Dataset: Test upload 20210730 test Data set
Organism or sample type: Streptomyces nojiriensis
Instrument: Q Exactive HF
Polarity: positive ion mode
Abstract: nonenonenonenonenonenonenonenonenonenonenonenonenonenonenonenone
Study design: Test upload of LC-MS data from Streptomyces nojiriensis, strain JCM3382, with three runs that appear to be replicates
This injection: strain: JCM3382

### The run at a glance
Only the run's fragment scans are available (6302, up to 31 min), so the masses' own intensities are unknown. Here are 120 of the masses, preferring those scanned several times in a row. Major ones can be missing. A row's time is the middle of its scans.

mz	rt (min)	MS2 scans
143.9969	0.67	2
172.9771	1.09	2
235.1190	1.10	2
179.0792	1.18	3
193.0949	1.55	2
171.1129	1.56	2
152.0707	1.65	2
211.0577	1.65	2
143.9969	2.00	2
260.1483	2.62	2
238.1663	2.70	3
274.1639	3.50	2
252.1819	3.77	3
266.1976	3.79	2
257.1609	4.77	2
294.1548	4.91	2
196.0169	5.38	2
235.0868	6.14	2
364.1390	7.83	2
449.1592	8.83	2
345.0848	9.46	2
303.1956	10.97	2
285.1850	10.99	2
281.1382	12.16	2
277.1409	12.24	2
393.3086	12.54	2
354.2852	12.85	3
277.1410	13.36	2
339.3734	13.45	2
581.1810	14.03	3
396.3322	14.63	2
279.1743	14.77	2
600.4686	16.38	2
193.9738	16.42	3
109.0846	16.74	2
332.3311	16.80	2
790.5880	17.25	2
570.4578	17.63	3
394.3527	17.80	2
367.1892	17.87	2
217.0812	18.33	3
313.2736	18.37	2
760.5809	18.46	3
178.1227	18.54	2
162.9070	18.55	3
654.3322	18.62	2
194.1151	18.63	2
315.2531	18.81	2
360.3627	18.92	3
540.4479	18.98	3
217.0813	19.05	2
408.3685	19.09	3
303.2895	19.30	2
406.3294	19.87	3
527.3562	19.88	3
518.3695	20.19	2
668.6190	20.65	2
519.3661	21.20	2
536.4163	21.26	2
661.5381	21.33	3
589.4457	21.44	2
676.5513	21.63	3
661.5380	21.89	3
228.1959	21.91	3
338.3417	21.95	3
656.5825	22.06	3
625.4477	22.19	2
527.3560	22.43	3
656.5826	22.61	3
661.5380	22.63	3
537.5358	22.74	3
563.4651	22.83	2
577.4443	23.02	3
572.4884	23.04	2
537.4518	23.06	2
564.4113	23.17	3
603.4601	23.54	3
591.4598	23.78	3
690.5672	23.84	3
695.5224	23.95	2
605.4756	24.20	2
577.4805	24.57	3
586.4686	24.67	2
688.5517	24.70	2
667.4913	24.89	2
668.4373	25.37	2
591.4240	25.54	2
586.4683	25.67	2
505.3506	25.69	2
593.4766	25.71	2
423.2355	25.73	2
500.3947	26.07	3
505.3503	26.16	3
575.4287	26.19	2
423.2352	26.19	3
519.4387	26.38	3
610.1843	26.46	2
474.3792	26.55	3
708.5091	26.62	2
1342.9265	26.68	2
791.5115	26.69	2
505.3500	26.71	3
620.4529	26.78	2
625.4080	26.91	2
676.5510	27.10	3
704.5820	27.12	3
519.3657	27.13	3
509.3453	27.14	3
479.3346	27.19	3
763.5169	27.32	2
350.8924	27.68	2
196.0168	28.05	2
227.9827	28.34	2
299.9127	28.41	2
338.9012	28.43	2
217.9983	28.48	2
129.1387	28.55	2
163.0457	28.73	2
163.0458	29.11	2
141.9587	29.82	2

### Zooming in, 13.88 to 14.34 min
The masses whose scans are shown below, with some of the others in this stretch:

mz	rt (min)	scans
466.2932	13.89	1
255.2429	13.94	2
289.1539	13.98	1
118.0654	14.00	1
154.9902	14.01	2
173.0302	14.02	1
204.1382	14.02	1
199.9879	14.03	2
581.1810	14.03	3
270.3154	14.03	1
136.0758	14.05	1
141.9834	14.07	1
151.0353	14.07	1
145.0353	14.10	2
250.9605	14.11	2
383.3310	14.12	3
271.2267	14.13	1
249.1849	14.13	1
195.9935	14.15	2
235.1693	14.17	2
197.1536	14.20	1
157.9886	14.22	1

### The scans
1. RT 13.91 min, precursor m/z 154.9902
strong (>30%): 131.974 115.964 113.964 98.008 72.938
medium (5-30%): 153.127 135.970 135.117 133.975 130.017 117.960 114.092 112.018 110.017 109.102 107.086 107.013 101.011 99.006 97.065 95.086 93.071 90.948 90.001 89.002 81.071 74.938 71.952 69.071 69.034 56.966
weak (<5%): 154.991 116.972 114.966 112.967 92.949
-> Reads as inorganic or metal-containing ion. (p = 0.80)

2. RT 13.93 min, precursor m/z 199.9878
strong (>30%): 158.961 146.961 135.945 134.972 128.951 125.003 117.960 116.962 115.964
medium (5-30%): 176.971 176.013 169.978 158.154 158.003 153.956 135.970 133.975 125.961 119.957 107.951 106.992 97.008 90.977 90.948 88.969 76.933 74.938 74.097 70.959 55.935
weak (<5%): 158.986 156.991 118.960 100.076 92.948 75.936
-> Reads as inorganic or metal-containing ion. (p = 0.80)

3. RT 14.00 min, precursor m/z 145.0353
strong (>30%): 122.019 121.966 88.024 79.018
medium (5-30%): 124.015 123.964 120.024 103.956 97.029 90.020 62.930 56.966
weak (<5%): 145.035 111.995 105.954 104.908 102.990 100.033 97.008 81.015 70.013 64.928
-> Unassigned.

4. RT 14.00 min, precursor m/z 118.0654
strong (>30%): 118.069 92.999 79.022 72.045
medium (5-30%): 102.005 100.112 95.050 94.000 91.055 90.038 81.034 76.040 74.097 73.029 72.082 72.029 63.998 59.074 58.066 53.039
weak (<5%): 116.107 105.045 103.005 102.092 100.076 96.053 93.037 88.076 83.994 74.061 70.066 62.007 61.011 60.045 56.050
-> Tentative composition C8H8N+. The call may need more than this one scan. Some main peaks are unassigned, so the spectrum may be mixed.

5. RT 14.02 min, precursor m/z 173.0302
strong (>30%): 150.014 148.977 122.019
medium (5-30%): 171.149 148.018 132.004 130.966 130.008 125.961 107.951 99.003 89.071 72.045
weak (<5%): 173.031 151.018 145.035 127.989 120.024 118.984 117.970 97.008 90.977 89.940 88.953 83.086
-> Not annotated.

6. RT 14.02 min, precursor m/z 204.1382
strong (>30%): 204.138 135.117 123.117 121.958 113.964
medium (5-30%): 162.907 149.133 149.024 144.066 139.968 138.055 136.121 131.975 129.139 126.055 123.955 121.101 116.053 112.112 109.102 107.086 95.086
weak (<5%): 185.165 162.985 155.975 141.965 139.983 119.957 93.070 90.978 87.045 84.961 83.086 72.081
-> Small ions: 149.133 C11H17+, 135.117 C10H15+, 129.139 C7H17N2+, 123.117 C9H15+, 121.101 C9H13+, 112.112 C7H14N+, 109.102 C8H13+, 107.086 C8H11+, 95.086 C7H11+, 83.086 C6H11+.

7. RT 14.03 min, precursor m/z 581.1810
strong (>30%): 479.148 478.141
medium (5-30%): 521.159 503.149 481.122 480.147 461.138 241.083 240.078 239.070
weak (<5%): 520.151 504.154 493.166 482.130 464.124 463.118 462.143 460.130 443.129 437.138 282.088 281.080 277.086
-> Likely formula C34H28O9 ([M+H]+, ion C34H29O9+).

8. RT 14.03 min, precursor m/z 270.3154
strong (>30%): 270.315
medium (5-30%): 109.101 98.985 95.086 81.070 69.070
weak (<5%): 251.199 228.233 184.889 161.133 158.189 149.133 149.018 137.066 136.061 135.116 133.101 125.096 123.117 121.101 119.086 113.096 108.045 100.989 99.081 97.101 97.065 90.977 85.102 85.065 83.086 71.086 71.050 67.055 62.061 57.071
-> Small ions: 85.102 C6H13+, 69.070 C5H9+, 67.055 C5H7+.

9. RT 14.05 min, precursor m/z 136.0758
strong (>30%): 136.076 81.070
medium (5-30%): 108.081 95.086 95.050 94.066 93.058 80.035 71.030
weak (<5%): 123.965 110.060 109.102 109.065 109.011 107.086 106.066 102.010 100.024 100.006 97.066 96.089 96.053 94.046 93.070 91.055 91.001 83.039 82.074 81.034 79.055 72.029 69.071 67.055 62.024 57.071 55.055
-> The ion is C8H10NO+. (p = 0.96).
Annotated peaks: 136.076 = C8H10NO+ precursor; 109.065 = C7H9O+; 108.081 = C7H10N+; 106.066 = C7H8N+; 95.050 = C6H7O+; 94.066 = C6H8N+; 93.070 = C7H9+; 93.058 = C6H7N+•; 91.055 = C7H7+; 81.070 = C6H9+; 81.034 = C5H5O+; 79.055 = C6H7+; 69.071 = C5H9+; 67.055 = C5H7+

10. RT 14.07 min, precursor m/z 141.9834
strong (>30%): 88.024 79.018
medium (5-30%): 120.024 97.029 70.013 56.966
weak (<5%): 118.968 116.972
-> Small ions: 79.018 C5H3O+.

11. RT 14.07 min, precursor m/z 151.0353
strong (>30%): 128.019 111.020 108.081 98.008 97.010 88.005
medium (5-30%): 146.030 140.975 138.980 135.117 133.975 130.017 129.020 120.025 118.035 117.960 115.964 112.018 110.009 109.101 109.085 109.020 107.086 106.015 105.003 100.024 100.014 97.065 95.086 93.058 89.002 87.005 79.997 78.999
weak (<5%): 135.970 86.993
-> No annotation.

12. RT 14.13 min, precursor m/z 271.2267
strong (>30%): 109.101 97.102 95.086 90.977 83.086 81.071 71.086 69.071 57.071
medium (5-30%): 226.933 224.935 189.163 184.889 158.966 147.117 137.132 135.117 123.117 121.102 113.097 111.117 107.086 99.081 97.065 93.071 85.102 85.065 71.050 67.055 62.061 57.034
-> The ion is C16H31O3+. (p = 0.99).
Annotated peaks: 147.117 = C11H15+; 137.132 = C10H17+; 135.117 = C10H15+; 123.117 = C9H15+; 121.102 = C9H13+; 113.097 = C7H13O+; 111.117 = C8H15+; 109.101 = C8H13+; 107.086 = C8H11+; 99.081 = C6H11O+; 97.102 = C7H13+; 97.065 = C6H9O+; 95.086 = C7H11+; 93.071 = C7H9+; 85.102 = C6H13+; 85.065 = C5H9O+; 83.086 = C6H11+; 81.071 = C6H9+; 71.086 = C5H11+; 71.050 = C4H7O+; 69.071 = C5H9+; 67.055 = C5H7+; 57.071 = C4H9+; 57.034 = C3H5O+
Structure candidates for C16H30O3 [M+H]+, most likely first: 9-Oxohexadecanoic acid, CCCCCCCC(=O)CCCCCCCC(=O)O, p=0.12; 10-keto palmitic acid, CCCCCCC(=O)CCCCCCCCC(=O)O, p=0.05; none of these, p=0.83

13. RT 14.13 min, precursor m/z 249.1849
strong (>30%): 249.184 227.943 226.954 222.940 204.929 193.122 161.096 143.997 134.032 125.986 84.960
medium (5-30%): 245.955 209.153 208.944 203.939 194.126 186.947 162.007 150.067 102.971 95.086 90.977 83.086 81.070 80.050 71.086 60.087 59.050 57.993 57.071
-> Precursor loses C4H8 to 193.122. Small ions: 95.086 C7H11+, 83.086 C6H11+, 81.070 C6H9+.

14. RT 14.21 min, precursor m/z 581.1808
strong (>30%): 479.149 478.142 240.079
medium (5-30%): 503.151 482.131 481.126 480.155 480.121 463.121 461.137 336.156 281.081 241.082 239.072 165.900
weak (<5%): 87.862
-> Likely formula C34H28O9 ([M+H]+, ion C34H29O9+). (p = 0.97).
Annotated peaks: 503.151 = C32H23O6+; 480.121 = C29H20O7+•; 479.149 = C30H23O6+; 478.142 = C30H22O6+•; 281.081 = C17H13O4+; 240.079 = C15H12O3+•; 239.072 = C15H11O3+
Structure candidates for C34H28O9 [M+H]+, most likely first: CC(=O)c1c(C)cc(O)c2c(O)c3c(O)cccc3c(-c3c4c(c(O)c5c(O)cccc35)C(=O)CC(C)(O)C4C(C)=O)c12, p=0.15; none of these, p=0.85

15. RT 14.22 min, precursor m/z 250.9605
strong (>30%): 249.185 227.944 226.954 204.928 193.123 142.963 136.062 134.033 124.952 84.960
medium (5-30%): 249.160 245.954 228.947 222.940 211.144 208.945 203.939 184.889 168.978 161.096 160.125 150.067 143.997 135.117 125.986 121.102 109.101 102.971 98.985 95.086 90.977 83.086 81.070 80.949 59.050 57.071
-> Reads as inorganic or metal-containing ion. (p = 0.80)

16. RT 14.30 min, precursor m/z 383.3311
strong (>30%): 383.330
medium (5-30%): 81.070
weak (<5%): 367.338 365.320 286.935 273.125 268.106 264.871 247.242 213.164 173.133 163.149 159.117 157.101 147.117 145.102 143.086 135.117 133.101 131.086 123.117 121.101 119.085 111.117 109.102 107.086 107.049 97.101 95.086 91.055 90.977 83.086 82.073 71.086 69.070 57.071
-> Likely formula C27H42O ([M+H]+, ion C27H43O+). (p = 0.76).
Annotated peaks: 383.330 = C27H43O+ precursor; 247.242 = C18H31+; 213.164 = C16H21+; 173.133 = C13H17+; 163.149 = C12H19+; 159.117 = C12H15+; 157.101 = C12H13+; 147.117 = C11H15+; 145.102 = C11H13+; 143.086 = C11H11+; 135.117 = C10H15+; 133.101 = C10H13+; 131.086 = C10H11+; 123.117 = C9H15+; 121.101 = C9H13+; 119.085 = C9H11+; 111.117 = C8H15+; 109.102 = C8H13+; 107.086 = C8H11+; 107.049 = C7H7O+; 97.101 = C7H13+; 95.086 = C7H11+; 91.055 = C7H7+; 83.086 = C6H11+; 81.070 = C6H9+; 71.086 = C5H11+; 69.070 = C5H9+; 57.071 = C4H9+
Structure candidates, most likely first: 3,5-cholestadien-7-one, CC(C)CCCC(C)C1CCC2C3C(=O)C=C4C=CCCC4(C)C3CCC12C as [M+H]+, p=0.29; CC(C)CCCC(C)C1CCC2C3=CC=C4CC(=O)CCC4(C)C3CCC21C as [M+H]+, p=0.13; 7-Oxocholesterol, CC(C)CCCC(C)C1CCC2C3C(=O)C=C4CC(O)CCC4(C)C3CCC12C as [M+H-H2O]+, p=0.04; CC(C)CCCC(C)C1CCC2C3C(C=O)=C4C=CCCC4(C)C3CCC12C as [M+H]+, p=0.04; none of these, p=0.50

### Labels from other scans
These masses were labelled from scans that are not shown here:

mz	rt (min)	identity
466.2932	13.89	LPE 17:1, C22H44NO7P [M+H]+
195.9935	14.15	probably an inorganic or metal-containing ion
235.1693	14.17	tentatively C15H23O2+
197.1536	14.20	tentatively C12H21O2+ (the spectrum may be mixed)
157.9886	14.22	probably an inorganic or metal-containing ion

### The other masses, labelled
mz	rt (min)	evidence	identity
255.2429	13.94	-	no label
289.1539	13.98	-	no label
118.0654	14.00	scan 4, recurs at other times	tentatively C8H8N+ (the spectrum may be mixed) (perhaps background, or a peak's tail)
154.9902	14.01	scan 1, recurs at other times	probably an inorganic or metal-containing ion (perhaps background, or a peak's tail)
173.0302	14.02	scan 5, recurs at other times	no label (perhaps background, or a peak's tail)
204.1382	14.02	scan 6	no label
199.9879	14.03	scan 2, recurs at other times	probably an inorganic or metal-containing ion (perhaps background, or a peak's tail)
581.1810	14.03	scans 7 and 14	probably C34H28O9 [M+H]+
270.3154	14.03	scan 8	no label
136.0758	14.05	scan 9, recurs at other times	C8H10NO+ (perhaps background, or a peak's tail)
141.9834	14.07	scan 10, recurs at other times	no label (perhaps background, or a peak's tail)
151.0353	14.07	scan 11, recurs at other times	no label (perhaps background, or a peak's tail)
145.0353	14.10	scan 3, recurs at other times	no label (perhaps background, or a peak's tail)
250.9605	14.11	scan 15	probably an inorganic or metal-containing ion
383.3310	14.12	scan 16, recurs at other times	probably C27H42O [M+H]+ (perhaps background, or a peak's tail)
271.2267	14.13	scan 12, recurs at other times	C16H31O3+ (perhaps background, or a peak's tail)
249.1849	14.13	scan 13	no label